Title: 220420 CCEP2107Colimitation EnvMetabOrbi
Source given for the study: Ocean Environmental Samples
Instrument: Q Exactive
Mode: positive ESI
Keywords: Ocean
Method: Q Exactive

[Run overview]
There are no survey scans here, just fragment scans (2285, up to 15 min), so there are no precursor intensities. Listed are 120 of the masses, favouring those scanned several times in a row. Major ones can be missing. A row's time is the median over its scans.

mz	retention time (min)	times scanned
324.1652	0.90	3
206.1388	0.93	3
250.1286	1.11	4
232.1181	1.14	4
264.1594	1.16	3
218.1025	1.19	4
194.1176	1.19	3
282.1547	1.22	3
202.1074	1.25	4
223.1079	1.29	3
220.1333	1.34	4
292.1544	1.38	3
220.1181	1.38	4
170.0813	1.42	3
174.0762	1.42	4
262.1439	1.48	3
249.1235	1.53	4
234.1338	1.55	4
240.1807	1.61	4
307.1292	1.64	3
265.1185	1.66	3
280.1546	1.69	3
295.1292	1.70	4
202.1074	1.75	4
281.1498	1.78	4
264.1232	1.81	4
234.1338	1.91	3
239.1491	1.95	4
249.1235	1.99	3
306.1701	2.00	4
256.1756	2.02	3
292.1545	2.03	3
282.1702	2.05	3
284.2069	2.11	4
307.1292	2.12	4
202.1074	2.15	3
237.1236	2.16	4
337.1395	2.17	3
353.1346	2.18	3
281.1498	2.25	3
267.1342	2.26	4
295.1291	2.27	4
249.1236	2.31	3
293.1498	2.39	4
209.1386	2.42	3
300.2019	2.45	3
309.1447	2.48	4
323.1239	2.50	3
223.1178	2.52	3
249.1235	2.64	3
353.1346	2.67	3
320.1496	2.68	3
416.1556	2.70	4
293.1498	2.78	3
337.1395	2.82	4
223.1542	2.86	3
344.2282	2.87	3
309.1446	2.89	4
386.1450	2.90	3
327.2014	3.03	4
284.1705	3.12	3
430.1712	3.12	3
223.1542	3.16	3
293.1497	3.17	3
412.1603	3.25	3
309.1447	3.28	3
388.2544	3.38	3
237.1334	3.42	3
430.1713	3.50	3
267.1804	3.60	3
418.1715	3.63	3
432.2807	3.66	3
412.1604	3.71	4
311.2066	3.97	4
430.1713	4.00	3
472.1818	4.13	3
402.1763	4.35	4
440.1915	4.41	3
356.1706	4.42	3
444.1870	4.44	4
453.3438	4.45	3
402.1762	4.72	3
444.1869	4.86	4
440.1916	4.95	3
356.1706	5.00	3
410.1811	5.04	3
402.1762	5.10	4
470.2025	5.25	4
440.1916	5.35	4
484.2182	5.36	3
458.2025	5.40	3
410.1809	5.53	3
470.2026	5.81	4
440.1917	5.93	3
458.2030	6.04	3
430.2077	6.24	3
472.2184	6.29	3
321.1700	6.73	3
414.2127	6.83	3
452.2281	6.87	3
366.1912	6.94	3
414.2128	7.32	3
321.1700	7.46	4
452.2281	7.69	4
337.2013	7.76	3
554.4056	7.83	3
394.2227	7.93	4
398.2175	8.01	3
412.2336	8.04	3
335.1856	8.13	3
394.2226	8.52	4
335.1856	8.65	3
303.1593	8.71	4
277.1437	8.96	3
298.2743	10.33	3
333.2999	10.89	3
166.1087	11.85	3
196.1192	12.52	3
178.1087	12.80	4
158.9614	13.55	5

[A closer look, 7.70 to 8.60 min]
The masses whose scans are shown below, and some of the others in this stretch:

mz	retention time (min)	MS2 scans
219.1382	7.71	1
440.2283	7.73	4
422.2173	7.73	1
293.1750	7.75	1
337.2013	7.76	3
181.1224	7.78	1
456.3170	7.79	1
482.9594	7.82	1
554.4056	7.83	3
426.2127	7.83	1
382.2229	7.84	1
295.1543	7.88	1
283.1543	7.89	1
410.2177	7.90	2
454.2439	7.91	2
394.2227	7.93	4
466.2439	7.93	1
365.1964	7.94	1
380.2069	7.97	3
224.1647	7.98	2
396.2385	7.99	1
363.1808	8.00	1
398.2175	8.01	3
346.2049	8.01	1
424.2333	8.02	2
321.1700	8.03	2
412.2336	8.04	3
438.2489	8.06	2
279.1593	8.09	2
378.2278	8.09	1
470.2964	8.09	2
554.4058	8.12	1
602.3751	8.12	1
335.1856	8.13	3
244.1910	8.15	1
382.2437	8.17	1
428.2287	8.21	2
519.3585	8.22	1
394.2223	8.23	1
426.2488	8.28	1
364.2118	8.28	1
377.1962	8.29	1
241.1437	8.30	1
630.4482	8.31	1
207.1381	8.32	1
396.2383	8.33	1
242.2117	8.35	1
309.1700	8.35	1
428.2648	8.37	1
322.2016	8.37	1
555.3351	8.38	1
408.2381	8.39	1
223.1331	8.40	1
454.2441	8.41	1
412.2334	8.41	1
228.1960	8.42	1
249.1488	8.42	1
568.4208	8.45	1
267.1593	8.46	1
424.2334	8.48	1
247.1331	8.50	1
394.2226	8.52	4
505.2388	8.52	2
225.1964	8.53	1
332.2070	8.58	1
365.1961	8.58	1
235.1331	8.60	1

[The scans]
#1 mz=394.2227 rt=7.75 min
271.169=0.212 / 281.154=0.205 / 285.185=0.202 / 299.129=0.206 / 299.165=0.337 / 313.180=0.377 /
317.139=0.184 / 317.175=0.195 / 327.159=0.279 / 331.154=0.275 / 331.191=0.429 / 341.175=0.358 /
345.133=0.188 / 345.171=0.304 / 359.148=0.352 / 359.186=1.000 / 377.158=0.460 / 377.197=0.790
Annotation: Ion C21H32NO6+, likely [M+NH4]+ of C21H28O6; structure open.
Fragment ions:
- m/z 377.197 C21H29O6+
- m/z 359.186 C21H27O5+
- m/z 345.171 C20H25O5+
- m/z 341.175 C21H25O4+
- m/z 331.191 C20H27O4+
- m/z 331.154 C19H23O5+
- m/z 327.159 C20H23O4+
- m/z 317.175 C19H25O4+
- m/z 317.139 C18H21O5+
- m/z 313.180 C20H25O3+
- m/z 299.165 C19H23O3+
- m/z 299.129 C18H19O4+
- m/z 285.185 C19H25O2+
- m/z 281.154 C19H21O2+
- m/z 271.169 C18H23O2+

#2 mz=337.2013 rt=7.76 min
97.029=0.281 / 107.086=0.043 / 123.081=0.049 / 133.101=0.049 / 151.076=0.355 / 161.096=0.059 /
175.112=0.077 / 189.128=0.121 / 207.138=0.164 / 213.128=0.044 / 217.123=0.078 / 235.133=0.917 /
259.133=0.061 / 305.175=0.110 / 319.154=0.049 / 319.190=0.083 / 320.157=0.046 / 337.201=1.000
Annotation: Ion formula C19H29O5+; adduct and structure open.
Fragment ions:
- m/z 337.201 precursor
- m/z 319.190 C19H27O4+
- m/z 305.175 C18H25O4+
- m/z 259.133 C16H19O3+
- m/z 235.133 C14H19O3+
- m/z 217.123 C14H17O2+
- m/z 207.138 C13H19O2+
- m/z 189.128 C13H17O+
- m/z 175.112 C12H15O+
- m/z 161.096 C11H13O+
- m/z 151.076 C9H11O2+
- m/z 133.101 C10H13+
- m/z 123.081 C8H11O+
- m/z 107.086 C8H11+
- m/z 97.029 C5H5O2+

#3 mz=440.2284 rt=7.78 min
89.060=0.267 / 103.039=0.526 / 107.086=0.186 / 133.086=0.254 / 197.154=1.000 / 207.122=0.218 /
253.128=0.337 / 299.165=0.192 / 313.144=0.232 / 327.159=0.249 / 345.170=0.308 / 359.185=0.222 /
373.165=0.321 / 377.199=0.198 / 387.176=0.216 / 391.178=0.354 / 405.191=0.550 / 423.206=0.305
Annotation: Ion C22H34NO8+, likely [M+NH4]+ of C22H30O8; structure open.
Fragment ions:
- m/z 405.191 C22H29O7+
- m/z 373.165 C21H25O6+
- m/z 359.185 C21H27O5+
- m/z 345.170 C20H25O5+
- m/z 327.159 C20H23O4+
- m/z 313.144 C19H21O4+
- m/z 299.165 C19H23O3+
- m/z 253.128 C10H21O7+
- m/z 207.122 C9H19O5+
- m/z 197.154 C12H21O2+
- m/z 133.086 C6H13O3+
- m/z 107.086 C8H11+
- m/z 103.039 C4H7O3+
- m/z 89.060 C4H9O2+

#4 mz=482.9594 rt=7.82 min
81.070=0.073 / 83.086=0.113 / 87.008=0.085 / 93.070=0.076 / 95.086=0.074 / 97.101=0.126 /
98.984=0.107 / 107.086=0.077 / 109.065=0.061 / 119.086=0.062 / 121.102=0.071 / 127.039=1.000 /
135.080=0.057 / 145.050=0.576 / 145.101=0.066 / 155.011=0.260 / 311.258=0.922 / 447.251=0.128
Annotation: By mass alone: 145.101 C11H13+, 145.050 C6H9O4+, 135.080 C9H11O+, 127.039 C6H7O3+, 121.102 C9H13+, 119.086 C9H11+, 109.065 C7H9O+, 107.086 C8H11+, 97.101 C7H13+, 95.086 C7H11+, 93.070 C7H9+, 87.008 C3H3O3+, 83.086 C6H11+, 81.070 C6H9+. No confident formula. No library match.

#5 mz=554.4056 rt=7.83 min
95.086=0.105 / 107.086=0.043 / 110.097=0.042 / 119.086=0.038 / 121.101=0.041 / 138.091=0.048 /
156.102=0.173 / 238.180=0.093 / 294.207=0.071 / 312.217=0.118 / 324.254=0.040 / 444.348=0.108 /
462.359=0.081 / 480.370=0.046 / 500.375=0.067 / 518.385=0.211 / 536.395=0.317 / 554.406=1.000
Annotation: Ion C31H56NO7+, likely [M+H]+ of C31H55NO7; structure open.
Fragment ions:
- m/z 554.406 precursor
- m/z 536.395 C31H54NO6+
- m/z 518.385 C31H52NO5+
- m/z 500.375 C31H50NO4+
- m/z 480.370 C28H50NO5+
- m/z 462.359 C28H48NO4+
- m/z 444.348 C28H46NO3+
- m/z 324.254 C19H34NO3+
- m/z 312.217 C17H30NO4+
- m/z 294.207 C17H28NO3+
- m/z 238.180 C14H24NO2+
- m/z 156.102 C8H14NO2+
- m/z 138.091 C8H12NO+
- m/z 121.101 C9H13+
- m/z 119.086 C9H11+
- m/z 110.097 C7H12N+
- m/z 107.086 C8H11+
- m/z 95.086 C7H11+

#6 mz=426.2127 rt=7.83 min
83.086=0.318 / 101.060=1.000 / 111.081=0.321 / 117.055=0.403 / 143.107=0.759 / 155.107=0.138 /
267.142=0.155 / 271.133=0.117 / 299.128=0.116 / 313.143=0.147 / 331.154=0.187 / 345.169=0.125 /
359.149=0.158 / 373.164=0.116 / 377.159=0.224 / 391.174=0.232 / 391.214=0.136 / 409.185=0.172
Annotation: Ion C21H32NO8+, likely [M+NH4]+ of C21H28O8; structure open.
Fragment ions:
- m/z 391.174 C21H27O7+
- m/z 377.159 C20H25O7+
- m/z 373.164 C21H25O6+
- m/z 359.149 C20H23O6+
- m/z 345.169 C20H25O5+
- m/z 331.154 C19H23O5+
- m/z 313.143 C19H21O4+
- m/z 299.128 C18H19O4+
- m/z 155.107 C9H15O2+
- m/z 143.107 C8H15O2+
- m/z 117.055 C5H9O3+
- m/z 111.081 C7H11O+
- m/z 101.060 C5H9O2+
- m/z 83.086 C6H11+

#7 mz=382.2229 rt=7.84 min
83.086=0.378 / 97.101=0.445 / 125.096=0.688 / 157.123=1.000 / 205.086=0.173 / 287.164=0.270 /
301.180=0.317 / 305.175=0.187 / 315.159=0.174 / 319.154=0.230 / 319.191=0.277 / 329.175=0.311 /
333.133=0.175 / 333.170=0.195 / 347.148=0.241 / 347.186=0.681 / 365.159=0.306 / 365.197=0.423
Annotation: Ion C20H32NO6+, likely [M+NH4]+ of C20H28O6; structure open.
Fragment ions:
- m/z 365.197 C20H29O6+
- m/z 347.186 C20H27O5+
- m/z 333.170 C19H25O5+
- m/z 329.175 C20H25O4+
- m/z 319.191 C19H27O4+
- m/z 319.154 C18H23O5+
- m/z 315.159 C19H23O4+
- m/z 305.175 C18H25O4+
- m/z 301.180 C19H25O3+
- m/z 287.164 C18H23O3+
- m/z 205.086 C12H13O3+
- m/z 157.123 C9H17O2+
- m/z 125.096 C8H13O+
- m/z 97.101 C7H13+
- m/z 83.086 C6H11+

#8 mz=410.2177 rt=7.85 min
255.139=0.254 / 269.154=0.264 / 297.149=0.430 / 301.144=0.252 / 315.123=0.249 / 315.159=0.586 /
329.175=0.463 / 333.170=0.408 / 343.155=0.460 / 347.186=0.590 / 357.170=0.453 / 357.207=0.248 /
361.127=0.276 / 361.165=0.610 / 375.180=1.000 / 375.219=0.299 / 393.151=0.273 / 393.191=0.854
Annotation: Ion C21H32NO7+, likely [M+NH4]+ of C21H28O7; structure open.
Fragment ions:
- m/z 393.191 C21H29O7+
- m/z 375.180 C21H27O6+
- m/z 361.165 C20H25O6+
- m/z 357.170 C21H25O5+
- m/z 347.186 C20H27O5+
- m/z 343.155 C20H23O5+
- m/z 333.170 C19H25O5+
- m/z 329.175 C20H25O4+
- m/z 315.159 C19H23O4+
- m/z 315.123 C18H19O5+
- m/z 301.144 C18H21O4+
- m/z 297.149 C19H21O3+
- m/z 269.154 C18H21O2+

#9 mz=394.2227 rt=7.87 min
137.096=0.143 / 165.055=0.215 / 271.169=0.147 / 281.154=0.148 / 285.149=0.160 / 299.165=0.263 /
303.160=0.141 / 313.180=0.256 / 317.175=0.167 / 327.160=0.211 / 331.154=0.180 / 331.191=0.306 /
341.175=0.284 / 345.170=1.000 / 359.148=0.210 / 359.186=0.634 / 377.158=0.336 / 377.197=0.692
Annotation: Ion C21H32NO6+, likely [M+NH4]+ of C21H28O6; structure open.
Fragment ions:
- m/z 377.197 C21H29O6+
- m/z 359.186 C21H27O5+
- m/z 345.170 C20H25O5+
- m/z 341.175 C21H25O4+
- m/z 331.191 C20H27O4+
- m/z 331.154 C19H23O5+
- m/z 327.160 C20H23O4+
- m/z 317.175 C19H25O4+
- m/z 313.180 C20H25O3+
- m/z 303.160 C18H23O4+
- m/z 299.165 C19H23O3+
- m/z 285.149 C18H21O3+
- m/z 281.154 C19H21O2+
- m/z 271.169 C18H23O2+
- m/z 165.055 C9H9O3+
- m/z 137.096 C9H13O+

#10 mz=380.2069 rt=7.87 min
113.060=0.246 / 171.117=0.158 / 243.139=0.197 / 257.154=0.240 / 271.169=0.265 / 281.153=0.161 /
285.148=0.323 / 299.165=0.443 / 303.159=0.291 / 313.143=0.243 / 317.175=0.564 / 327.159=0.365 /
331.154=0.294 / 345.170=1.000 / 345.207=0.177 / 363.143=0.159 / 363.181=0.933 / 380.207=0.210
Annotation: Ion C20H30NO6+, likely [M+NH4]+ of C20H26O6; structure open.
Fragment ions:
- m/z 380.207 precursor
- m/z 363.181 C20H27O6+
- m/z 345.170 C20H25O5+
- m/z 331.154 C19H23O5+
- m/z 327.159 C20H23O4+
- m/z 317.175 C19H25O4+
- m/z 313.143 C19H21O4+
- m/z 303.159 C18H23O4+
- m/z 299.165 C19H23O3+
- m/z 285.148 C18H21O3+
- m/z 281.153 C19H21O2+
- m/z 271.169 C18H23O2+
- m/z 257.154 C17H21O2+
- m/z 243.139 C16H19O2+
- m/z 171.117 C13H15+
- m/z 113.060 C6H9O2+

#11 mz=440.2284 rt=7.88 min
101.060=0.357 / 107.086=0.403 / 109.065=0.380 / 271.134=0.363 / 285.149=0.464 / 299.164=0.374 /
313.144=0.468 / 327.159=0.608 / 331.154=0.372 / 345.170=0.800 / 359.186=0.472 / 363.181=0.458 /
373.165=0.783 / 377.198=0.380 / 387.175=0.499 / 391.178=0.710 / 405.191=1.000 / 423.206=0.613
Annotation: Ion formula C22H34NO8+; adduct and structure open.
Fragment ions:
- m/z 405.191 C22H29O7+
- m/z 373.165 C21H25O6+
- m/z 363.181 C20H27O6+
- m/z 359.186 C21H27O5+
- m/z 345.170 C20H25O5+
- m/z 331.154 C19H23O5+
- m/z 327.159 C20H23O4+
- m/z 313.144 C19H21O4+
- m/z 299.164 C19H23O3+
- m/z 109.065 C7H9O+
- m/z 107.086 C8H11+
- m/z 101.060 C5H9O2+

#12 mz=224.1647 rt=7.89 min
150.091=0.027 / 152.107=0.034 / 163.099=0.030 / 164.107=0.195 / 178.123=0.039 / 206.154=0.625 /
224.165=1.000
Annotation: Ion C13H22NO2+, likely [M+H]+ of C13H21NO2; structure open.
Fragment ions:
- m/z 224.165 precursor
- m/z 206.154 C13H20NO+
- m/z 178.123 C11H16NO+
- m/z 164.107 C10H14NO+
- m/z 152.107 C9H14NO+
- m/z 150.091 C9H12NO+

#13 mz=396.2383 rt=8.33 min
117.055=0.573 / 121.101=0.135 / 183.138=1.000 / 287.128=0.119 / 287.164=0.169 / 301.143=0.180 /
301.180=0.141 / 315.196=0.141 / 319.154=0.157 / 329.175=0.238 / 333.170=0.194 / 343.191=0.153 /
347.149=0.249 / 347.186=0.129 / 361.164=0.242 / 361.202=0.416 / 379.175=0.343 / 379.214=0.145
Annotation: Ion C21H34NO6+, likely [M+NH4]+ of C21H30O6; structure open.
Fragment ions:
- m/z 361.202 C21H29O5+
- m/z 347.186 C20H27O5+
- m/z 343.191 C21H27O4+
- m/z 333.170 C19H25O5+
- m/z 329.175 C20H25O4+
- m/z 319.154 C18H23O5+
- m/z 315.196 C20H27O3+
- m/z 301.180 C19H25O3+
- m/z 301.143 C18H21O4+
- m/z 287.164 C18H23O3+
- m/z 183.138 C11H19O2+
- m/z 121.101 C9H13+
- m/z 117.055 C5H9O3+

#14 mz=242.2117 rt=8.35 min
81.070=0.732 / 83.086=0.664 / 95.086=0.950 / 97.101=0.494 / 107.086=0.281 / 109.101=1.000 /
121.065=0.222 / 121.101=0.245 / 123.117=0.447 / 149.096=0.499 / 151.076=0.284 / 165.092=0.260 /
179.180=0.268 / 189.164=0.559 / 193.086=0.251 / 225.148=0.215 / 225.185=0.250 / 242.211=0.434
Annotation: Ion C14H28NO2+, likely [M+NH4]+ of C14H24O2; structure open.
Fragment ions:
- m/z 242.211 precursor
- m/z 225.185 C14H25O2+
- m/z 189.164 C14H21+
- m/z 179.180 C13H23+
- m/z 123.117 C9H15+
- m/z 121.101 C9H13+
- m/z 121.065 C8H9O+
- m/z 109.101 C8H13+
- m/z 107.086 C8H11+
- m/z 97.101 C7H13+
- m/z 95.086 C7H11+
- m/z 83.086 C6H11+
- m/z 81.070 C6H9+

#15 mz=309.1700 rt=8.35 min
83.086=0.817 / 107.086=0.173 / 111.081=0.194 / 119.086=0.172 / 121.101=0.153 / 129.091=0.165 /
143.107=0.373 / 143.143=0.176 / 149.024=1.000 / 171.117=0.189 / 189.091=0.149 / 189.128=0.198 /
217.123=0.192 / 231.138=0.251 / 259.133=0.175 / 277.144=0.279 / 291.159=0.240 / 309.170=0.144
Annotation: Ion C17H25O5+, likely [M+H]+ of C17H24O5; structure open.
Fragment ions:
- m/z 309.170 precursor
- m/z 291.159 C17H23O4+
- m/z 277.144 C16H21O4+
- m/z 259.133 C16H19O3+
- m/z 231.138 C15H19O2+
- m/z 217.123 C14H17O2+
- m/z 189.128 C13H17O+
- m/z 189.091 C12H13O2+
- m/z 171.117 C13H15+
- m/z 149.024 C8H5O3+
- m/z 143.143 C9H19O+
- m/z 143.107 C8H15O2+
- m/z 129.091 C7H13O2+
- m/z 121.101 C9H13+
- m/z 119.086 C9H11+
- m/z 111.081 C7H11O+
- m/z 107.086 C8H11+
- m/z 83.086 C6H11+

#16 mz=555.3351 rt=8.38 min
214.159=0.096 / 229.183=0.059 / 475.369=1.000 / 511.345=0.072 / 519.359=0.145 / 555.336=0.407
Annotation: Losses from the precursor: HCl to 519.359, HPO3 to 475.369. Formula candidates: C33H48ClN2O3+, score 0.10. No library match.

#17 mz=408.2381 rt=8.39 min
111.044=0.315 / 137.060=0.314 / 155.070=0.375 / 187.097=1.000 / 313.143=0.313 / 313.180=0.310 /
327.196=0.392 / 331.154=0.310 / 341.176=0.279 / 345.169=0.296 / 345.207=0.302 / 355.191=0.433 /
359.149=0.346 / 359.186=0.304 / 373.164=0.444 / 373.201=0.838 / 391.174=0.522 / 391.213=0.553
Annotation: Ion C22H34NO6+, likely [M+NH4]+ of C22H30O6; structure open.
Fragment ions:
- m/z 373.201 C22H29O5+
- m/z 359.186 C21H27O5+
- m/z 355.191 C22H27O4+
- m/z 345.207 C21H29O4+
- m/z 341.176 C21H25O4+
- m/z 331.154 C19H23O5+
- m/z 327.196 C21H27O3+
- m/z 313.180 C20H25O3+
- m/z 313.143 C19H21O4+
- m/z 187.097 C9H15O4+
- m/z 155.070 C8H11O3+
- m/z 137.060 C8H9O2+
- m/z 111.044 C6H7O2+

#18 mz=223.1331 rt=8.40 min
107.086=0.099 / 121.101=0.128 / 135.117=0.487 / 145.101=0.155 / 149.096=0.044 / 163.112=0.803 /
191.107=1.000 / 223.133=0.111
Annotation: Ion formula C13H19O3+; adduct and structure open.
Fragment ions:
- m/z 223.133 precursor
- m/z 191.107 C12H15O2+
- m/z 163.112 C11H15O+
- m/z 149.096 C10H13O+
- m/z 145.101 C11H13+
- m/z 135.117 C10H15+
- m/z 121.101 C9H13+
- m/z 107.086 C8H11+

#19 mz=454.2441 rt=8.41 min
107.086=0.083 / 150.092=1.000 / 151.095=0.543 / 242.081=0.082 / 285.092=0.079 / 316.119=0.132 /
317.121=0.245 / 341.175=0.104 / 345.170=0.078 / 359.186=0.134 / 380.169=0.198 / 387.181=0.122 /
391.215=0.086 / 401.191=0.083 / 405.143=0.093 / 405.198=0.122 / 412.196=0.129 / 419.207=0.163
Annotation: Ion formula C23H36NO8+; adduct and structure open.
Fragment ions:
- m/z 419.207 C23H31O7+
- m/z 412.196 C20H30NO8+
- m/z 387.181 C22H27O6+
- m/z 359.186 C21H27O5+
- m/z 345.170 C20H25O5+
- m/z 341.175 C21H25O4+
- m/z 242.081 C14H12NO3+
- m/z 150.092 C9H12NO+
- m/z 107.086 C8H11+

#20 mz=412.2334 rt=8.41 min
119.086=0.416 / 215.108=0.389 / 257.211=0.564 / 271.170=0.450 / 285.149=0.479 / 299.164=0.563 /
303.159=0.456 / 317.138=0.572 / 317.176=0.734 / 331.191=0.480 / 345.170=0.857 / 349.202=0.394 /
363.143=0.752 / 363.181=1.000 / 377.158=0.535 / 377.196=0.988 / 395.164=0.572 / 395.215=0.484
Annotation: Ion C21H34NO7+, likely [M+NH4]+ of C21H30O7; structure open.
Fragment ions:
- m/z 377.196 C21H29O6+
- m/z 363.181 C20H27O6+
- m/z 349.202 C20H29O5+
- m/z 345.170 C20H25O5+
- m/z 331.191 C20H27O4+
- m/z 317.176 C19H25O4+
- m/z 317.138 C18H21O5+
- m/z 303.159 C18H23O4+
- m/z 299.164 C19H23O3+
- m/z 285.149 C18H21O3+
- m/z 271.170 C18H23O2+
- m/z 257.211 C15H29O3+
- m/z 215.108 C14H15O2+
- m/z 119.086 C9H11+

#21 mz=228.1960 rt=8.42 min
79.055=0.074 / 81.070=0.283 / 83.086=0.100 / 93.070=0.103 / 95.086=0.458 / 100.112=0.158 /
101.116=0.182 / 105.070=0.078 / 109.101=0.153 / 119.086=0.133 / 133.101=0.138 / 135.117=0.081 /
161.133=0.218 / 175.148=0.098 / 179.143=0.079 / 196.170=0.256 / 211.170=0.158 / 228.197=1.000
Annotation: Ion formula C13H26NO2+; adduct and structure open.
Fragment ions:
- m/z 228.197 precursor
- m/z 211.170 C13H23O2+
- m/z 196.170 C12H22NO+
- m/z 179.143 C12H19O+
- m/z 175.148 C13H19+
- m/z 161.133 C12H17+
- m/z 135.117 C10H15+
- m/z 133.101 C10H13+
- m/z 119.086 C9H11+
- m/z 109.101 C8H13+
- m/z 105.070 C8H9+
- m/z 100.112 C6H14N+
- m/z 95.086 C7H11+
- m/z 93.070 C7H9+
- m/z 83.086 C6H11+
- m/z 81.070 C6H9+
- m/z 79.055 C6H7+

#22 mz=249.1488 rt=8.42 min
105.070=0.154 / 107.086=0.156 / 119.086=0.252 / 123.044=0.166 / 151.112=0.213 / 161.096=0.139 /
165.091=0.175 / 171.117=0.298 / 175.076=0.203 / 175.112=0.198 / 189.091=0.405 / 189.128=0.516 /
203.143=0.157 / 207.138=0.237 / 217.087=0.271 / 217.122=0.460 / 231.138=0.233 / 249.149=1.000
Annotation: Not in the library, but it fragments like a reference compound (CC1C(=O)OC2C1CCC1(C)C(=O)C(=O)C(O)C(C)C21) offset by -31.9898 = -O2. Likely C15H20O3, observed as [M+H]+. The scaffold is a hypothesis.
Fragment ions:
- m/z 249.149 precursor
- m/z 231.138 C15H19O2+
- m/z 217.122 C14H17O2+
- m/z 207.138 C13H19O2+
- m/z 203.143 C14H19O+
- m/z 189.128 C13H17O+
- m/z 189.091 C12H13O2+
- m/z 175.112 C12H15O+
- m/z 175.076 C11H11O2+
- m/z 171.117 C13H15+
- m/z 165.091 C10H13O2+
- m/z 161.096 C11H13O+
- m/z 119.086 C9H11+
- m/z 107.086 C8H11+
- m/z 105.070 C8H9+

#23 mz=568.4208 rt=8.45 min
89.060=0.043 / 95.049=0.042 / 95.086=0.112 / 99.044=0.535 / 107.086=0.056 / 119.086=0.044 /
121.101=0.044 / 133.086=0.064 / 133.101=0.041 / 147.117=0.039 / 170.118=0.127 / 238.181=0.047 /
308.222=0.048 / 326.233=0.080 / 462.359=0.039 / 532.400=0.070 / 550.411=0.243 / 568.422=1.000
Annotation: Ion formula C32H58NO7+; adduct and structure open.
Fragment ions:
- m/z 568.422 precursor
- m/z 550.411 C32H56NO6+
- m/z 532.400 C32H54NO5+
- m/z 462.359 C28H48NO4+
- m/z 326.233 C18H32NO4+
- m/z 308.222 C18H30NO3+
- m/z 238.181 C14H24NO2+
- m/z 170.118 C9H16NO2+
- m/z 147.117 C11H15+
- m/z 133.101 C10H13+
- m/z 121.101 C9H13+
- m/z 119.086 C9H11+
- m/z 107.086 C8H11+
- m/z 99.044 C5H7O2+
- m/z 95.086 C7H11+
- m/z 95.049 C6H7O+

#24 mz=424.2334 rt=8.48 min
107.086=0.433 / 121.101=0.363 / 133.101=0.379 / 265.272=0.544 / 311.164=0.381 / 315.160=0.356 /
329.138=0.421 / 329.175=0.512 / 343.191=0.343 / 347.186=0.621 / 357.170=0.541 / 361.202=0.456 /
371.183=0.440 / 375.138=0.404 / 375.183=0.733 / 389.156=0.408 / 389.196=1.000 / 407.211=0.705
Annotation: Ion C22H34NO7+, likely [M+NH4]+ of C22H30O7; structure open. Likely class: Prenol lipids.
Fragment ions:
- m/z 389.196 C22H29O6+
- m/z 361.202 C21H29O5+
- m/z 357.170 C21H25O5+
- m/z 347.186 C20H27O5+
- m/z 343.191 C21H27O4+
- m/z 329.175 C20H25O4+
- m/z 329.138 C19H21O5+
- m/z 311.164 C20H23O3+
- m/z 133.101 C10H13+
- m/z 121.101 C9H13+
- m/z 107.086 C8H11+

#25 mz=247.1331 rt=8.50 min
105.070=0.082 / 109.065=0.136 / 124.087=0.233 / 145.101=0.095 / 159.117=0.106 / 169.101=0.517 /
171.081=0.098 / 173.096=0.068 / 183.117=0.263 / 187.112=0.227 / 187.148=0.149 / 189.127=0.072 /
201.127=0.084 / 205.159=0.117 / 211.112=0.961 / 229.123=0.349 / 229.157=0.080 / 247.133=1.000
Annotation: Ion formula C15H19O3+; adduct and structure open.
Fragment ions:
- m/z 247.133 precursor
- m/z 229.123 C15H17O2+
- m/z 211.112 C15H15O+
- m/z 201.127 C14H17O+
- m/z 189.127 C13H17O+
- m/z 187.112 C13H15O+
- m/z 183.117 C14H15+
- m/z 173.096 C12H13O+
- m/z 171.081 C12H11O+
- m/z 169.101 C13H13+
- m/z 159.117 C12H15+
- m/z 145.101 C11H13+
- m/z 109.065 C7H9O+
- m/z 105.070 C8H9+

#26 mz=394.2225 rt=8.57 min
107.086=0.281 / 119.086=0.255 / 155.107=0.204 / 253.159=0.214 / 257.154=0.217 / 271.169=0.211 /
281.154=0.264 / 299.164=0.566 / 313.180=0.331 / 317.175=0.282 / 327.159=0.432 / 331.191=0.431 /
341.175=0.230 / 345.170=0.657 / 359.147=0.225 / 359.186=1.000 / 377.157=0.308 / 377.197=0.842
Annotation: Ion C21H32NO6+, likely [M+NH4]+ of C21H28O6; structure open.
Fragment ions:
- m/z 377.197 C21H29O6+
- m/z 359.186 C21H27O5+
- m/z 345.170 C20H25O5+
- m/z 341.175 C21H25O4+
- m/z 331.191 C20H27O4+
- m/z 327.159 C20H23O4+
- m/z 317.175 C19H25O4+
- m/z 313.180 C20H25O3+
- m/z 299.164 C19H23O3+
- m/z 281.154 C19H21O2+
- m/z 271.169 C18H23O2+
- m/z 257.154 C17H21O2+
- m/z 253.159 C18H21O+
- m/z 155.107 C9H15O2+
- m/z 119.086 C9H11+
- m/z 107.086 C8H11+

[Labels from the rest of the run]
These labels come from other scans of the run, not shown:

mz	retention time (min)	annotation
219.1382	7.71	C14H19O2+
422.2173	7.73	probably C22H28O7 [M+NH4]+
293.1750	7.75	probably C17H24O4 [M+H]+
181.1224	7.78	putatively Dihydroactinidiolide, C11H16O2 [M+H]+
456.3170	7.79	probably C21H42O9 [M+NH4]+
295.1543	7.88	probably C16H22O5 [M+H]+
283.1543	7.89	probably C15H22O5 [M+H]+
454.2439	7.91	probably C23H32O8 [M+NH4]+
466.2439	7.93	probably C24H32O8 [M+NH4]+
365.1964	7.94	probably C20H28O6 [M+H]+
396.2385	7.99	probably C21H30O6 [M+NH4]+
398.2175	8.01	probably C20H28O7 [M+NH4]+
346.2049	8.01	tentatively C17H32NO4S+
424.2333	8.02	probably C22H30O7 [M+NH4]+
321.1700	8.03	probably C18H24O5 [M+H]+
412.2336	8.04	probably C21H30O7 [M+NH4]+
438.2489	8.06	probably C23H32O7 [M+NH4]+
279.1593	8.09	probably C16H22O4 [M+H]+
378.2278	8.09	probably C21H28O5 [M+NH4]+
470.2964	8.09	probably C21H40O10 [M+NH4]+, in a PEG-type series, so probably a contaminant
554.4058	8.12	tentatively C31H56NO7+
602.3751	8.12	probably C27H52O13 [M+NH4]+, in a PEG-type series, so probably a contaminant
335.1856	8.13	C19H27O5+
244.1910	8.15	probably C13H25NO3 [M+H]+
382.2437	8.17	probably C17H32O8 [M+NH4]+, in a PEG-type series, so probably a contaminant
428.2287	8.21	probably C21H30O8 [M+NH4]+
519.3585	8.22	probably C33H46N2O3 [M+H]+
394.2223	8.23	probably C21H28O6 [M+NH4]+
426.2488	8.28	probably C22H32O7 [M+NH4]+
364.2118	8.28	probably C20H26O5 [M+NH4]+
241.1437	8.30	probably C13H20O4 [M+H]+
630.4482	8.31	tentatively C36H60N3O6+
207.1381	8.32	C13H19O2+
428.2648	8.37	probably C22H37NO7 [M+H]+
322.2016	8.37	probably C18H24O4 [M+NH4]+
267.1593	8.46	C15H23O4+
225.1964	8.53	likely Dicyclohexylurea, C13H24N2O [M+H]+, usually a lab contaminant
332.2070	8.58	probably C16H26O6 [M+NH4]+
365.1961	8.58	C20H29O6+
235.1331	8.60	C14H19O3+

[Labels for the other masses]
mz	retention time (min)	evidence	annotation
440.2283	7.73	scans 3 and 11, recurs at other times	probably C22H30O8 [M+NH4]+ (perhaps background, or a peak's tail)
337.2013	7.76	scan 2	C19H29O5+
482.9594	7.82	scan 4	unassigned
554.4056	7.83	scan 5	probably C31H55NO7 [M+H]+
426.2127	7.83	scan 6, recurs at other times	probably C21H28O8 [M+NH4]+ (perhaps background, or a peak's tail)
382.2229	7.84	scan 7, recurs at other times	probably C20H28O6 [M+NH4]+ (perhaps background, or a peak's tail)
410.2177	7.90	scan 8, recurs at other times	probably C21H28O7 [M+NH4]+ (perhaps background, or a peak's tail)
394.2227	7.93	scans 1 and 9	probably C21H28O6 [M+NH4]+
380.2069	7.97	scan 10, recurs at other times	probably C20H26O6 [M+NH4]+ (perhaps background, or a peak's tail)
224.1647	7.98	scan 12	probably C13H21NO2 [M+H]+
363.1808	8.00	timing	probably [M+H-H2O]+ of the molecule that gives 398.2175 (C20H28O7)
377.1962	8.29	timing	probably [M+H]+ of the molecule that gives 394.2223 (C21H28O6)
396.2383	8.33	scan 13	probably C21H30O6 [M+NH4]+
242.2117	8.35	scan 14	probably C14H24O2 [M+NH4]+
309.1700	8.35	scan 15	probably C17H24O5 [M+H]+
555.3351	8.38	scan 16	unassigned
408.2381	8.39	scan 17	probably C22H30O6 [M+NH4]+
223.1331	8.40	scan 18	C13H19O3+
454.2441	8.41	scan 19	C23H36NO8+
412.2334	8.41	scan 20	probably C21H30O7 [M+NH4]+
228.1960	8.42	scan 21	C13H26NO2+
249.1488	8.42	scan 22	probably C15H20O3 [M+H]+
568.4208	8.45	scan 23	C32H58NO7+
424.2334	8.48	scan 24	probably C22H30O7 [M+NH4]+
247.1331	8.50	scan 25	C15H19O3+
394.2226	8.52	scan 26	probably C21H28O6 [M+NH4]+
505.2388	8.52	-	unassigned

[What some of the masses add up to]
- At 8.01 min, 2 masses probably come from one molecule, C20H28O7: 398.2175 [M+NH4]+ and 363.1808 [M+H-H2O]+.
- At 8.23 min, 2 masses probably come from one molecule, C21H28O6: 394.2223 [M+NH4]+ and 377.1962 [M+H]+.